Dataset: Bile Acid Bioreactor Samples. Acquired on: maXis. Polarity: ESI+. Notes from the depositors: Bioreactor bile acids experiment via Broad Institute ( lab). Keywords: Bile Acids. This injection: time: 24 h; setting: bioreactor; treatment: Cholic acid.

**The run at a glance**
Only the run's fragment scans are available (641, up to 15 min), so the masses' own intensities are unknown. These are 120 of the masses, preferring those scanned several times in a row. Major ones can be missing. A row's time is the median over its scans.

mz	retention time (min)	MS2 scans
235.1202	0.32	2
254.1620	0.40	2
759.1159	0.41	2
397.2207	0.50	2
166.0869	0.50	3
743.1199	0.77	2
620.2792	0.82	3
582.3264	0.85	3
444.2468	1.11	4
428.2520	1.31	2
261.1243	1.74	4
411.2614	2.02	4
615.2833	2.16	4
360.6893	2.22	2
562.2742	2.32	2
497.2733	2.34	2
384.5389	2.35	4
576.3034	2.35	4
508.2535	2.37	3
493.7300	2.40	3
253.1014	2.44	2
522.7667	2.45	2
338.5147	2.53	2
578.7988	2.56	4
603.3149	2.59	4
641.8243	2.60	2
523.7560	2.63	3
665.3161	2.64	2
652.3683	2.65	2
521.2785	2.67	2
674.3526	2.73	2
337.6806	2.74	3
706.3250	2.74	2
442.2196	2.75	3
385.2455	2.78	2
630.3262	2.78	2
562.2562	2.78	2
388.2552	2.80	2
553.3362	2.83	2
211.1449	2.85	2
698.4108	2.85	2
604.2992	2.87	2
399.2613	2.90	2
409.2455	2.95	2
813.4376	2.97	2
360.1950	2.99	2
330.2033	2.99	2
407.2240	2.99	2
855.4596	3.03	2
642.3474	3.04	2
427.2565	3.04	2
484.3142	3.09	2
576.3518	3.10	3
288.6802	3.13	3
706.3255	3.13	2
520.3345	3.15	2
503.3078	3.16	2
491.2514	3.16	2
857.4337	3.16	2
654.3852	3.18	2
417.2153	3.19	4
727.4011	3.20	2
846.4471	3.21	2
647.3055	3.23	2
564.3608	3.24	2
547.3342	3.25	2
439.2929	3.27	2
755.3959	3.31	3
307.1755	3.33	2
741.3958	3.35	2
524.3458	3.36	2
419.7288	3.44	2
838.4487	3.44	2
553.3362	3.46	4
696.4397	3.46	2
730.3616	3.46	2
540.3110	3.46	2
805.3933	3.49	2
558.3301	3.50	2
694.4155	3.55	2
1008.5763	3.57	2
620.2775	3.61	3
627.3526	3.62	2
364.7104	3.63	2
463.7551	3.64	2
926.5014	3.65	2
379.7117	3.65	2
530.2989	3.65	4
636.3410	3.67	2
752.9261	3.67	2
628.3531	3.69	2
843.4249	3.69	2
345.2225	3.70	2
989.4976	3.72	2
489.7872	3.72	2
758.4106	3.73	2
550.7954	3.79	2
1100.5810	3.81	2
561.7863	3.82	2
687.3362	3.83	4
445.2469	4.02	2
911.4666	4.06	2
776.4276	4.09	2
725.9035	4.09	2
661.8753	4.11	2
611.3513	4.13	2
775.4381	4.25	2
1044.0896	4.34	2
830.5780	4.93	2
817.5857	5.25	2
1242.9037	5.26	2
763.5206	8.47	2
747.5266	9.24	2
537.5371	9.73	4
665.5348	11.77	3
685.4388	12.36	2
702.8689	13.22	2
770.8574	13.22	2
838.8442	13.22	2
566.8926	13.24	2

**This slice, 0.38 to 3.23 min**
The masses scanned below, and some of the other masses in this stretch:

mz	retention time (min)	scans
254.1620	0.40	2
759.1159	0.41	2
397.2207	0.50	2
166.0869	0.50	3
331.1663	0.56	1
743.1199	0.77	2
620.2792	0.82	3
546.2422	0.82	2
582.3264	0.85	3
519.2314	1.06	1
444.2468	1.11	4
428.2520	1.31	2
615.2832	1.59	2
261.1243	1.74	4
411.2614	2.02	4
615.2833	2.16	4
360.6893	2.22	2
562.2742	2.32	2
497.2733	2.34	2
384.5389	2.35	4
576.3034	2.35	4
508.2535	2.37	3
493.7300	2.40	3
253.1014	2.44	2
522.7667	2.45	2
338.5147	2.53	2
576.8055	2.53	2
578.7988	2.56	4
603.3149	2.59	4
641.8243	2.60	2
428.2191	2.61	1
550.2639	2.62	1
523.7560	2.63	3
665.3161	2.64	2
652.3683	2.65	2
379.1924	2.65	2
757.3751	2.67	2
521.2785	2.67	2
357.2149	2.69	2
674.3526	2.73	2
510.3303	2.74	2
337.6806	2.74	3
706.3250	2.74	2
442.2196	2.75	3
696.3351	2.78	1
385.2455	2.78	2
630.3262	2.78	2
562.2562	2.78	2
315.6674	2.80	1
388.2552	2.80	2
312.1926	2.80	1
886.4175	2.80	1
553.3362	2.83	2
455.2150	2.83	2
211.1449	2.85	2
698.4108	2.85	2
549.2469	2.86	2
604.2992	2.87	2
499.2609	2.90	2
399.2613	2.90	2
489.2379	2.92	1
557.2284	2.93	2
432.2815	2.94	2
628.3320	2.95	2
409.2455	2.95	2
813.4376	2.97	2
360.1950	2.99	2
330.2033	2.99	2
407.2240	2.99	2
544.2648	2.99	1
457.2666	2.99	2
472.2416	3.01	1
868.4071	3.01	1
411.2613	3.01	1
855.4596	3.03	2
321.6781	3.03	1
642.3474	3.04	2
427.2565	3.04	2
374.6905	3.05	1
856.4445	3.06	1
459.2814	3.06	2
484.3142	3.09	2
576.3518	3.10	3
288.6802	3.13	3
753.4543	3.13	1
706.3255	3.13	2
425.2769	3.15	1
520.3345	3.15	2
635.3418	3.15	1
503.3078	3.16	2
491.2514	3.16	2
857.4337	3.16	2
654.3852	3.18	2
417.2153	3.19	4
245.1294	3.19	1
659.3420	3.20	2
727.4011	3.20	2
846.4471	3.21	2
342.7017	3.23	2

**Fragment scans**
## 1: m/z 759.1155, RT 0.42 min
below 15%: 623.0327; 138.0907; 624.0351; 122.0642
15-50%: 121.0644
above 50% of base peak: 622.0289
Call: Formula only (level 4): C25H23FN8O19, [M+H]+.
Peak formulas, by exact mass:
121.0644: C8H9O+

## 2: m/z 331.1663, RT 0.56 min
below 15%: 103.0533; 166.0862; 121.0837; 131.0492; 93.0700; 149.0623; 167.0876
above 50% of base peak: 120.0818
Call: C18H23N2O4+; most likely C9H11NO2 as [2M+H]+. No structure assigned. This ion alone may not settle the call. Estimated probability 0.76.
Peak formulas, by exact mass:
166.0862: C9H12NO2+
131.0492: C9H7O+
120.0818: C8H10N+
103.0533: C8H7+

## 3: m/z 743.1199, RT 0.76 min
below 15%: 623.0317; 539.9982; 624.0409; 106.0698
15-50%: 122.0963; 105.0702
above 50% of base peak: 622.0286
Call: By mass alone: 122.0963 C8H12N+, 105.0702 C8H9+.

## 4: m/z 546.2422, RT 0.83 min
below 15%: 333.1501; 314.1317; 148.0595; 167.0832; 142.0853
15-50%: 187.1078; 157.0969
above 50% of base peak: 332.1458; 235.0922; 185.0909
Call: C22H36N5O11+; most likely C22H35N5O11 as [M+H]+. No structure assigned. Estimated probability 0.98. Likely class: Polypeptides.
Peak formulas, by exact mass:
332.1458: C13H22N3O7+
235.0922: C8H15N2O6+
187.1078: C8H15N2O3+
185.0909: C6H11N5O2+•
157.0969: C7H13N2O2+
148.0595: C5H10NO4+
Chance of each structure for C22H35N5O11 [M+H]+:
CC(C)C(NC(=O)C(N)CC(=O)O)C(=O)N1CCCC1C(=O)NC(CO)C(=O)NC(CCC(=O)O)C(=O)O (in silico) 0.22
something else 0.78

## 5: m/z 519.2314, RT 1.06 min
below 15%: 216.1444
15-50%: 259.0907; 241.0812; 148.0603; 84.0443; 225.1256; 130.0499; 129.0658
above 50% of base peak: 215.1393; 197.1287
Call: Ion formula C21H35N4O11+; adduct and structure open. Estimated probability 1.00. Likely class: Polypeptides.
Peak formulas, by exact mass:
241.0812: C10H13N2O5+
225.1256: C14H15N3+•
215.1393: C10H19N2O3+
197.1287: C10H17N2O2+
148.0603: C5H10NO4+
130.0499: C5H8NO3+
129.0658: C5H9N2O2+
84.0443: C4H6NO+

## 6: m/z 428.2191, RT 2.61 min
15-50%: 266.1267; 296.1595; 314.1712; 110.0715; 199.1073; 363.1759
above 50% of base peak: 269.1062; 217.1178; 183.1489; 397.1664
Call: By mass alone: 110.0715 C5H8N3+. Often a marker: 110.0715 (histidine immonium); isomers are possible.

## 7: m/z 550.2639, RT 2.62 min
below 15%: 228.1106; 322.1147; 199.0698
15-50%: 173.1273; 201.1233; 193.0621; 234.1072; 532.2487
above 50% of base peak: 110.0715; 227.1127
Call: By mass alone: 110.0715 C5H8N3+. Often a marker: 110.0715 (histidine immonium); isomers are possible.

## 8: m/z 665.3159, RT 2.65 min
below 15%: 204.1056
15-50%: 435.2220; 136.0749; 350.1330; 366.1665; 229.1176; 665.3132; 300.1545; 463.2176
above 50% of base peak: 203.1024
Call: C30H45N6O11+; most likely C30H44N6O11 as [M+H]+. No structure assigned. Estimated probability 0.77.
Peak formulas, by exact mass:
665.3132: C30H45N6O11+ (precursor)
435.2220: C20H35O10+
366.1665: C17H24N3O6+
300.1545: C13H22N3O5+
229.1176: C10H17N2O4+
203.1024: C8H15N2O4+
136.0749: C8H10NO+

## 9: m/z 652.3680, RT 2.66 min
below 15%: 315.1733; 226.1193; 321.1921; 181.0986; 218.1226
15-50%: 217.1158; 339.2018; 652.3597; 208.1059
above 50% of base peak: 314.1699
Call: C30H50N7O9+; most likely C30H49N7O9 as [M+H]+. No structure assigned. Estimated probability 0.92. Likely class: Polypeptides. A better scan would help confirm this.
Peak formulas, by exact mass:
652.3597: C30H50N7O9+ (precursor)
321.1921: C16H25N4O3+
314.1699: C12H22N6O4+•
226.1193: C10H16N3O3+
Chance of each structure for C30H49N7O9 [M+H]+:
CC(C)CC(NC(=O)C1CCCN1C(=O)C(N)CCC(N)=O)C(=O)N1CCCC1C(=O)N1CCCC1C(=O)NC(C(=O)O)C(C)O (in silico) 0.07
CCC(C)C(NC(=O)C1CCCN1C(=O)C(N)CCC(N)=O)C(=O)N1CCCC1C(=O)N1CCCC1C(=O)NC(C(=O)O)C(C)O (in silico) 0.03
something else 0.90

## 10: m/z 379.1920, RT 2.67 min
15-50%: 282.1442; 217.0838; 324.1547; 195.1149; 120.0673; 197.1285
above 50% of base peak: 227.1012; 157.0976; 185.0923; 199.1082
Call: By mass alone: 157.0976 C7H13N2O2+.

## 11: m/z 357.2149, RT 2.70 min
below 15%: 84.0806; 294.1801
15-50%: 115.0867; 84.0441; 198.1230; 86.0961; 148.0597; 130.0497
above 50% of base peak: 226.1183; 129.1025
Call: C16H29N4O5+; most likely C16H28N4O5 as [M+H]+. No structure assigned. Estimated probability 0.89.
Peak formulas, by exact mass:
226.1183: C10H16N3O3+
198.1230: C9H16N3O2+
148.0597: C5H10NO4+
130.0497: C5H8NO3+
129.1025: C6H13N2O+
115.0867: C5H11N2O+
86.0961: C5H12N+
84.0806: C5H10N+
84.0441: C4H6NO+
Chance of each structure for C16H28N4O5 [M+H]+:
Pro-Gln-Ile, CCC(C)C(NC(=O)C(CCC(N)=O)NC(=O)C1CCCN1)C(=O)O 0.16
something else 0.84

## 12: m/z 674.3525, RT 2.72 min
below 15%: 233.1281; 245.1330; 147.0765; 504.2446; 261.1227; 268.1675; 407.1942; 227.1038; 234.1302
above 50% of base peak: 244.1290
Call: Comes out with scan 9, and together they fit one molecule, C30H49N7O9, as [M+H]+ there and [M+Na]+ here. Without that clue: Tentatively CC(N)C(=O)NC(C(=O)N1CCCC1C(=O)NC(Cc1ccc(O)cc1)C(=O)N1CCCC1C(=O)NC(CCC(N)=O)C(=O)O)C(C)C or a related isomer (C32H47N7O9, [M+H]+). Estimated probability 0.51.
Peak formulas, by exact mass:
504.2446: C24H34N5O7+
261.1227: C14H17N2O3+
244.1290: C10H18N3O4+
233.1281: C13H17N2O2+
147.0765: C5H11N2O3+

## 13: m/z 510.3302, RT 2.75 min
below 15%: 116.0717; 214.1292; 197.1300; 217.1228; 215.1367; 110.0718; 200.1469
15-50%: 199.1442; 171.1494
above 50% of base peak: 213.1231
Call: Likely CC(C)C(N)C(=O)NC(C(=O)NC(C(=O)N1CCCC1C(=O)N1CCCC1C(=O)O)C(C)C)C(C)C or a close isomer (C25H43N5O6, [M+H]+). Estimated probability 0.76. Likely class: Polypeptides.
Peak formulas, by exact mass:
217.1228: C14H17O2+
213.1231: C10H17N2O3+
199.1442: C10H19N2O2+
171.1494: C9H19N2O+

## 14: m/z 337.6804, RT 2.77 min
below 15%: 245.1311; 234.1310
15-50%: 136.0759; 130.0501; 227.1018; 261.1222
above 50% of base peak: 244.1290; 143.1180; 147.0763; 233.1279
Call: By mass alone: 136.0759 C8H10NO+, 130.0501 C5H8NO3+. Often a marker: 136.0759 (tyrosine immonium); isomers are possible.

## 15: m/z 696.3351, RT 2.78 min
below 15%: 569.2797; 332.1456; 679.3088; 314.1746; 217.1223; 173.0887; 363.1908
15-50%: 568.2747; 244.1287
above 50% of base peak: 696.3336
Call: Comes out with scan 12, and together they fit one molecule, C32H47N7O9, as [M+H]+ there and [M+Na]+ here. That would make the ion C32H47N7NaO9+.
Peak formulas, by exact mass:
696.3336: C32H47N7NaO9+ (precursor)
568.2747: C27H39N5NaO7+
332.1456: C13H22N3O7+
314.1746: C19H24NO3+
217.1223: C14H17O2+

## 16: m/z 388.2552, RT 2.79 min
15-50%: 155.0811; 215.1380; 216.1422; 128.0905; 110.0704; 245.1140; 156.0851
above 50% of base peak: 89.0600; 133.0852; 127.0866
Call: Ion formula C16H38NO9+; adduct and structure open. A better scan would help confirm this.

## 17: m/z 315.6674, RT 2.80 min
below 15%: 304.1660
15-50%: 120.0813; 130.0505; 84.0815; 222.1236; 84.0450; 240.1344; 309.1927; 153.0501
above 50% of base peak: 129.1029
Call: Unassigned.

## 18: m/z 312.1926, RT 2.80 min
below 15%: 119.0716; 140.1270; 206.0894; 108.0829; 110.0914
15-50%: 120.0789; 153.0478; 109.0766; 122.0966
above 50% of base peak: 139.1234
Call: Best ion formula, uncertain: C15H26N3O4+. This ion alone may not settle the call. Estimated probability 0.59.
Peak formulas, by exact mass:
139.1234: C8H15N2+
122.0966: C8H12N+
109.0766: C6H9N2+

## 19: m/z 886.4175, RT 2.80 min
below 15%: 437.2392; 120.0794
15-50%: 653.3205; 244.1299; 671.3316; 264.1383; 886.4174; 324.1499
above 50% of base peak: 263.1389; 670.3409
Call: Best ion formula, uncertain: C37H60N9O16+. This ion alone may not settle the call. Estimated probability 0.50.
Peak formulas, by exact mass:
886.4174: C37H60N9O16+ (precursor)
653.3205: C22H49N6O16+
324.1499: C22H18N3+
264.1383: C18H18NO+
263.1389: C14H19N2O3+

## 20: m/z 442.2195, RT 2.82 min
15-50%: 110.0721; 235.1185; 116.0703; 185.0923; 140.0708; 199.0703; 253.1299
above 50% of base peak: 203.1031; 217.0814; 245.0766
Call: By mass alone: 140.0708 C7H10NO2+, 116.0703 C5H10NO2+.

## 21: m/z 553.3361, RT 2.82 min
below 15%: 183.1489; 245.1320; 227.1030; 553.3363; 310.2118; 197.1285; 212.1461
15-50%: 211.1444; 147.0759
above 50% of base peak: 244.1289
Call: Tentatively CC(C)CC(N)C(=O)N1CCCC1C(=O)NC(C(=O)N1CCCC1C(=O)NC(CCC(N)=O)C(=O)O)C(C)C or a related isomer (C26H44N6O7, [M+H]+). Estimated probability 0.54.
Peak formulas, by exact mass:
553.3363: C26H45N6O7+ (precursor)
244.1289: C10H18N3O4+
211.1444: C11H19N2O2+
183.1489: C10H19N2O+
147.0759: C5H11N2O3+

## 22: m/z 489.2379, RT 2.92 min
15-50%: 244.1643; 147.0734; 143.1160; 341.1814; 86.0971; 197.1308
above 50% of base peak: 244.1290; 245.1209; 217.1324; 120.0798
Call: Possibly a dimer of the ion at 245.1209.

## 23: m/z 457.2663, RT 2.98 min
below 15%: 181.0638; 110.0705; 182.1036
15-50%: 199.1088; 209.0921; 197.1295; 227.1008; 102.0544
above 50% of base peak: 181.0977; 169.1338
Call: C21H37N4O7+; most likely C21H36N4O7 as [M+H]+. No structure assigned. Estimated probability 0.93. Likely class: Polypeptides.
Peak formulas, by exact mass:
209.0921: C10H13N2O3+
181.0977: C9H13N2O2+
169.1338: C9H17N2O+
110.0705: C5H8N3+
102.0544: C4H8NO2+
Chance of each structure for C21H36N4O7 [M+H]+:
CC(C)CC(NC(=O)C(NC(=O)C1CCCN1C(=O)C(N)CCC(=O)O)C(C)C)C(=O)O (in silico) 0.07
CCC(C)C(NC(=O)C(NC(=O)C1CCCN1C(=O)C(N)CCC(=O)O)C(C)C)C(=O)O (in silico) 0.04
something else 0.89

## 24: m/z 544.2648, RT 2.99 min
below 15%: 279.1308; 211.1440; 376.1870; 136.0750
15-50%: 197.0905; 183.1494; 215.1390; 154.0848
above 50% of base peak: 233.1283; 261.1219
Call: Unknown.

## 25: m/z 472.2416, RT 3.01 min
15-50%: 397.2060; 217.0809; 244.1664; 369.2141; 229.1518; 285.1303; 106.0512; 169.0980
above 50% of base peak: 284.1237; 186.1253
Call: Best ion formula, uncertain: C20H34N5O8+. This ion alone may not settle the call. Estimated probability 0.65.
Peak formulas, by exact mass:
369.2141: C17H29N4O5+
284.1237: C12H18N3O5+
244.1664: C11H22N3O3+
217.0809: C6H11N5O4+•
169.0980: C8H13N2O2+

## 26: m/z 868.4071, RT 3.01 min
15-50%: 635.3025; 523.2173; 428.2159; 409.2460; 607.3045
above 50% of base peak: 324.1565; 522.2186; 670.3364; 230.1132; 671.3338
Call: Best ion formula, uncertain: C37H58N9O15+. Estimated probability 0.79.
Peak formulas, by exact mass:
671.3338: C27H51N4O15+
428.2159: C19H26N9O3+
409.2460: C21H29N8O+
324.1565: C16H18N7O+
230.1132: C9H16N3O4+

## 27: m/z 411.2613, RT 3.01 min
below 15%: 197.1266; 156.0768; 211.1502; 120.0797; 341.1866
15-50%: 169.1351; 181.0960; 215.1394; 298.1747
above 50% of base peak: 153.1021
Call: Best ion formula, uncertain: C20H35N4O5+. A better scan would help confirm this. Estimated probability 0.76.
Peak formulas, by exact mass:
215.1394: C10H19N2O3+
156.0768: C6H10N3O2+
153.1021: C8H13N2O+

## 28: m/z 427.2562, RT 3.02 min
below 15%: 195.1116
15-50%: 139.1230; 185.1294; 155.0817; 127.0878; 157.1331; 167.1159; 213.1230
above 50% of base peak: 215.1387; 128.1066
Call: C20H35N4O6+; most likely C20H34N4O6 as [M+H]+. No structure assigned. A better scan would help confirm this. Estimated probability 0.76.
Peak formulas, by exact mass:
215.1387: C10H19N2O3+
213.1230: C10H17N2O3+
185.1294: C9H17N2O2+
157.1331: C8H17N2O+
155.0817: C7H11N2O2+
139.1230: C8H15N2+
128.1066: C7H14NO+

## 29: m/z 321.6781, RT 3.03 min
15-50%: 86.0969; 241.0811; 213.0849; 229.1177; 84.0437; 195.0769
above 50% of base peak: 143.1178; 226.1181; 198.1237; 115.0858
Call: By mass alone: 86.0969 C5H12N+. Often a marker: 86.0969 (leucine or isoleucine immonium); isomers are possible.

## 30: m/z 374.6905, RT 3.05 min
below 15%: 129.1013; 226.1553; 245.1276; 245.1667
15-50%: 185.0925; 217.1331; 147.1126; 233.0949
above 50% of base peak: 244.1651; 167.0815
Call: By mass alone: 167.0815 C8H11N2O2+, 147.1126 C6H15N2O2+.

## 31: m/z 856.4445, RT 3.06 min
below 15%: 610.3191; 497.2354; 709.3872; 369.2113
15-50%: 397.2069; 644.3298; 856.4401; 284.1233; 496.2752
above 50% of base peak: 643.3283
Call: C37H62N9O14+; most likely C37H61N9O14 as [M+H]+. No structure assigned. Estimated probability 0.85. Likely class: Carboxylic acids and derivatives.
Peak formulas, by exact mass:
856.4401: C37H62N9O14+ (precursor)
397.2069: C17H33O10+
369.2113: C16H33O9+
284.1233: C12H18N3O5+
Chance of each structure for C37H61N9O14 [M+H]+:
CCC(C)C(NC(=O)C(CCC(=O)O)NC(=O)CNC(=O)C1CCCN1C(=O)C(NC(=O)C(N)CC(N)=O)C(C)C)C(=O)NC(C(=O)NC(CCC(=O)O)C(=O)O)C(C)C (in silico) 0.07
CC(C)CC(NC(=O)C(CCC(=O)O)NC(=O)CNC(=O)C1CCCN1C(=O)C(NC(=O)C(N)CC(N)=O)C(C)C)C(=O)NC(C(=O)NC(CCC(=O)O)C(=O)O)C(C)C (in silico) 0.04
something else 0.89

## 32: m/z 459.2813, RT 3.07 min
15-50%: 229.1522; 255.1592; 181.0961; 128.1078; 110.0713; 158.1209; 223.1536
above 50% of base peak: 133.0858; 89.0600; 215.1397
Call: Best ion formula, uncertain: C20H43O11+. A better scan would help confirm this. Some main peaks are unassigned, so the spectrum may be mixed.

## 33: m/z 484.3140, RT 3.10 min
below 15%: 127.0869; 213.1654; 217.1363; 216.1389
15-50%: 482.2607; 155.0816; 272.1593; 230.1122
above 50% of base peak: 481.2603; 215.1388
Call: C23H42N5O6+; most likely C23H41N5O6 as [M+H]+. No structure assigned.

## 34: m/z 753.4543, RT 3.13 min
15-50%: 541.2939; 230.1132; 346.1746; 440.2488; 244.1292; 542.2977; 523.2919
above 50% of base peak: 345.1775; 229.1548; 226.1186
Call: Best ion formula, uncertain: C35H61N8O10+. A better scan would help confirm this. Estimated probability 0.64.
Peak formulas, by exact mass:
541.2939: C19H41N8O10+
440.2488: C19H38NO10+
346.1746: C16H22N6O3+•
244.1292: C10H18N3O4+
230.1132: C9H16N3O4+
229.1548: C11H21N2O3+
226.1186: C10H16N3O3+

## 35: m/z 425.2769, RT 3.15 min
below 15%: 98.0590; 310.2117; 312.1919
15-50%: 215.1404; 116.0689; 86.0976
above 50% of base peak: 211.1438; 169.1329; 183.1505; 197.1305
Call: C21H37N4O5+; most likely C21H36N4O5 as [M+H]+. No structure assigned. A better scan would help confirm this. Estimated probability 0.93.
Peak formulas, by exact mass:
312.1919: C15H26N3O4+
310.2117: C16H28N3O3+
211.1438: C11H19N2O2+
169.1329: C9H17N2O+
Chance of each structure for C21H36N4O5 [M+H]+:
CC(C)CC(N)C(=O)N1CCCC1C(=O)NC(C(=O)N1CCCC1C(=O)O)C(C)C (in silico) 0.13
CCC(C)C(N)C(=O)N1CCCC1C(=O)NC(C(=O)N1CCCC1C(=O)O)C(C)C (in silico) 0.04
something else 0.83

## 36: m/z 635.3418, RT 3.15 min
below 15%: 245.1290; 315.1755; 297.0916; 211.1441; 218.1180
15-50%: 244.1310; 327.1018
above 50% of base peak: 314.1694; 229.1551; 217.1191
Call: C30H47N6O9+; most likely C30H46N6O9 as [M+H]+. No structure assigned. A better scan would help confirm this. Estimated probability 0.71.
Peak formulas, by exact mass:
327.1018: C22H15O3+
245.1290: C14H17N2O2+
229.1551: C11H21N2O3+
218.1180: C13H16NO2+
211.1441: C11H19N2O2+

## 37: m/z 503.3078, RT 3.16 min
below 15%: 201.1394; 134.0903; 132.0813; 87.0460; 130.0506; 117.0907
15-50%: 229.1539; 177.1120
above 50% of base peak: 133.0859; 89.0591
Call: Likely undecaethylene glycol, OCCOCCOCCOCCOCCOCCOCCOCCOCCOCCOCCO (C22H46O12, [M+H]+). Estimated probability 0.83. Likely class: Organooxygen compounds.
Peak formulas, by exact mass:
177.1120: C8H17O4+ from *CCOCCOCCOCCO
133.0859: C6H13O3+ from *CCOCCOCCO
117.0907: C6H13O2+
89.0591: C4H9O2+ from *CCOCCO
Chance of each structure for C22H46O12 [M+H]+:
undecaethylene glycol, OCCOCCOCCOCCOCCOCCOCCOCCOCCOCCOCCO 0.83
something else 0.17

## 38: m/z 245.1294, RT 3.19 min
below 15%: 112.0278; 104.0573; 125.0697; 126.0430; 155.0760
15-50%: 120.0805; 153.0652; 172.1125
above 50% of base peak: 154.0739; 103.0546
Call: Likely cyclo(L-Phe-D-Pro), O=C1NC(Cc2ccccc2)C(=O)N2CCCC12 or a close isomer (C14H16N2O2, [M+H]+). Estimated probability 0.81. Likely class: Carboxylic acids and derivatives.
Peak formulas, by exact mass:
172.1125: C12H14N+ (loss of C2H3NO2)
154.0739: C7H10N2O2+•
153.0652: C7H9N2O2+ (loss of C7H8)
126.0430: C5H6N2O2+•
120.0805: C8H10N+
103.0546: C8H7+

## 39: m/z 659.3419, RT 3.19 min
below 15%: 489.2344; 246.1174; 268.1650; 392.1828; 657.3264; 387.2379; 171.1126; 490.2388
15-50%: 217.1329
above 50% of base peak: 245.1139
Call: Likely CC(NC(=O)C(N)C(C)C)C(=O)N1CCCC1C(=O)NC(Cc1ccccc1)C(=O)N1CCCC1C(=O)NC(CCC(=O)O)C(=O)O or a close isomer (C32H46N6O9, [M+H]+). Estimated probability 0.80. Likely class: Carboxylic acids and derivatives.
Peak formulas, by exact mass:
489.2344: C24H33N4O7+
268.1650: C13H22N3O3+
217.1329: C13H17N2O+

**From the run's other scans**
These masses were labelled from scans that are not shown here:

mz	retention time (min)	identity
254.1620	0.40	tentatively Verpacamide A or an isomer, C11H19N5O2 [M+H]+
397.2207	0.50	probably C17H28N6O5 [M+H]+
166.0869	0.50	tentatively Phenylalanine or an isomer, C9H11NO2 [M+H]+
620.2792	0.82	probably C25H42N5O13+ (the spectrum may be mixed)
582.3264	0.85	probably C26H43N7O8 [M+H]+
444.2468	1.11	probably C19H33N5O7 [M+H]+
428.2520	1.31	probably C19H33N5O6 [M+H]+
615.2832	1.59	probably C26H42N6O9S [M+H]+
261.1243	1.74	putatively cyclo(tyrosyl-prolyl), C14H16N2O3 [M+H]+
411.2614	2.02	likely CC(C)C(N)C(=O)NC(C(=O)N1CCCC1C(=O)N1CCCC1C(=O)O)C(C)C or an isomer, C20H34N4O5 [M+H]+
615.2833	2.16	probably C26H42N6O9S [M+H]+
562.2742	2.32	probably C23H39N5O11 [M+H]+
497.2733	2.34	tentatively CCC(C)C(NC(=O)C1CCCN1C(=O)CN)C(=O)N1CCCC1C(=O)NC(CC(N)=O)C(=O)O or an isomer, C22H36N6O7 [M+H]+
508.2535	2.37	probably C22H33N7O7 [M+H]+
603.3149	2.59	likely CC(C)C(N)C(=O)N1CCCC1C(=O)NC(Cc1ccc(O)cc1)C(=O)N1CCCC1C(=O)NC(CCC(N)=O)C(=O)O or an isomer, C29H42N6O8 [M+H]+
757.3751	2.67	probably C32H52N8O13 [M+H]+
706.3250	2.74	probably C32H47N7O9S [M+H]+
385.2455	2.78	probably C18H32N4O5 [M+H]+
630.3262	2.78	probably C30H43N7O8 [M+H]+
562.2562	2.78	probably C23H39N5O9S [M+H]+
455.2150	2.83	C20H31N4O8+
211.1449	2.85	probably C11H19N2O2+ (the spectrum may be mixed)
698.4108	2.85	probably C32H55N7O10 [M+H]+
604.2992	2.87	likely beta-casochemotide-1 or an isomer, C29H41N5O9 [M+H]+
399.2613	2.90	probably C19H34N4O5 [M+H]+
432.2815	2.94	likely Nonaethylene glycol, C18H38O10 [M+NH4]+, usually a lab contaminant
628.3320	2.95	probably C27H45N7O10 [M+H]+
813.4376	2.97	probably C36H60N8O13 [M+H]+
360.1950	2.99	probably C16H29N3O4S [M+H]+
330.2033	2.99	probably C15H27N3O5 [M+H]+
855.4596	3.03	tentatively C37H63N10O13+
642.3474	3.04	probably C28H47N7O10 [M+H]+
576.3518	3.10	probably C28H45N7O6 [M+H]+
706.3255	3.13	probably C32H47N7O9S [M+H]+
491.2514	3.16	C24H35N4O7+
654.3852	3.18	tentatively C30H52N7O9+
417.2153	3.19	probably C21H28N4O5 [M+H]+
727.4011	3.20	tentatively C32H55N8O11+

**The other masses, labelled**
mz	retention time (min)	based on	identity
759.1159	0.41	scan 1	probably C25H23FN8O19 [M+H]+
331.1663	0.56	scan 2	probably C9H11NO2 [2M+H]+
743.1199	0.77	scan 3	no label
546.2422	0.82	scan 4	probably C22H35N5O11 [M+H]+
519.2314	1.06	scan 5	C21H35N4O11+
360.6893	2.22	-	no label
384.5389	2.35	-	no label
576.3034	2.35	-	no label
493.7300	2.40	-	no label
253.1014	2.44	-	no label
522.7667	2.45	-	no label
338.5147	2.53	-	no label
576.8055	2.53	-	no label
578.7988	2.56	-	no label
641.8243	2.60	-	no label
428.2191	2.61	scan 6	no label
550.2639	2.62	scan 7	no label
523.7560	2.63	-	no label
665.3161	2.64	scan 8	probably C30H44N6O11 [M+H]+
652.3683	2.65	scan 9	probably C30H49N7O9 [M+H]+
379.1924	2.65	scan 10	no label
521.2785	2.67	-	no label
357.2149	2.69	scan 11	probably C16H28N4O5 [M+H]+
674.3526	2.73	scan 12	tentatively CC(N)C(=O)NC(C(=O)N1CCCC1C(=O)NC(Cc1ccc(O)cc1)C(=O)N1CCCC1C(=O)NC(CCC(N)=O)C(=O)O)C(C)C or an isomer, C32H47N7O9 [M+H]+
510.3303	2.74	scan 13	likely CC(C)C(N)C(=O)NC(C(=O)NC(C(=O)N1CCCC1C(=O)N1CCCC1C(=O)O)C(C)C)C(C)C or an isomer, C25H43N5O6 [M+H]+
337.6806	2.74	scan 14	no label
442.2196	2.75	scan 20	no label
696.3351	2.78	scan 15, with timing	probably [M+Na]+ of the molecule that gives 674.3526 (C32H47N7O9)
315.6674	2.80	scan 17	no label
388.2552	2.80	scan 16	probably C16H38NO9+
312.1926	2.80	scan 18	tentatively C15H26N3O4+
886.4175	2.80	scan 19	tentatively C37H60N9O16+
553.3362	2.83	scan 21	tentatively CC(C)CC(N)C(=O)N1CCCC1C(=O)NC(C(=O)N1CCCC1C(=O)NC(CCC(N)=O)C(=O)O)C(C)C or an isomer, C26H44N6O7 [M+H]+
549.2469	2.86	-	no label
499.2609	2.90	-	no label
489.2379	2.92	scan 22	no label
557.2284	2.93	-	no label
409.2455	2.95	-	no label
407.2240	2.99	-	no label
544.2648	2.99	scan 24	no label
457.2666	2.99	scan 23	probably C21H36N4O7 [M+H]+
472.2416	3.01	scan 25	tentatively C20H34N5O8+
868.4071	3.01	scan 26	tentatively C37H58N9O15+
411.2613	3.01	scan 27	tentatively C20H35N4O5+
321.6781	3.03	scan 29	no label
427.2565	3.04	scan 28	probably C20H34N4O6 [M+H]+
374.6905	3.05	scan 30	no label
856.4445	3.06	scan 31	probably C37H61N9O14 [M+H]+
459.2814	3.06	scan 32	tentatively C20H43O11+ (the spectrum may be mixed), in a PEG-type series, so probably a contaminant
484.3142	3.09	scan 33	probably C23H41N5O6 [M+H]+
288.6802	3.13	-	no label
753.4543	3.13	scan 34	tentatively C35H61N8O10+
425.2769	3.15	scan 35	probably C21H36N4O5 [M+H]+
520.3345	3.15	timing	probably [M+NH4]+ of the molecule that gives 503.3078 (likely undecaethylene glycol), usually a lab contaminant
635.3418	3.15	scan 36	probably C30H46N6O9 [M+H]+
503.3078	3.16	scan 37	likely undecaethylene glycol, C22H46O12 [M+H]+, usually a lab contaminant
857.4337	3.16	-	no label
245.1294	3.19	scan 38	likely cyclo(L-Phe-D-Pro) or an isomer, C14H16N2O2 [M+H]+
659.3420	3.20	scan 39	likely CC(NC(=O)C(N)C(C)C)C(=O)N1CCCC1C(=O)NC(Cc1ccccc1)C(=O)N1CCCC1C(=O)NC(CCC(=O)O)C(=O)O or an isomer, C32H46N6O9 [M+H]+
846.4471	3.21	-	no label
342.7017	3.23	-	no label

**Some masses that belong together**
- At 2.73 min, 2 masses probably come from one molecule, tentatively CC(N)C(=O)NC(C(=O)N1CCCC1C(=O)NC(Cc1ccc(O)cc1)C(=O)N1CCCC1C(=O)NC(CCC(N)=O)C(=O)O)C(C)C or an isomer (C32H47N7O9): 674.3526 [M+H]+ and 696.3351 [M+Na]+.
- At 3.16 min, 2 masses probably come from one molecule, likely undecaethylene glycol (C22H46O12), usually a lab contaminant: 503.3078 [M+H]+ and 520.3345 [M+NH4]+.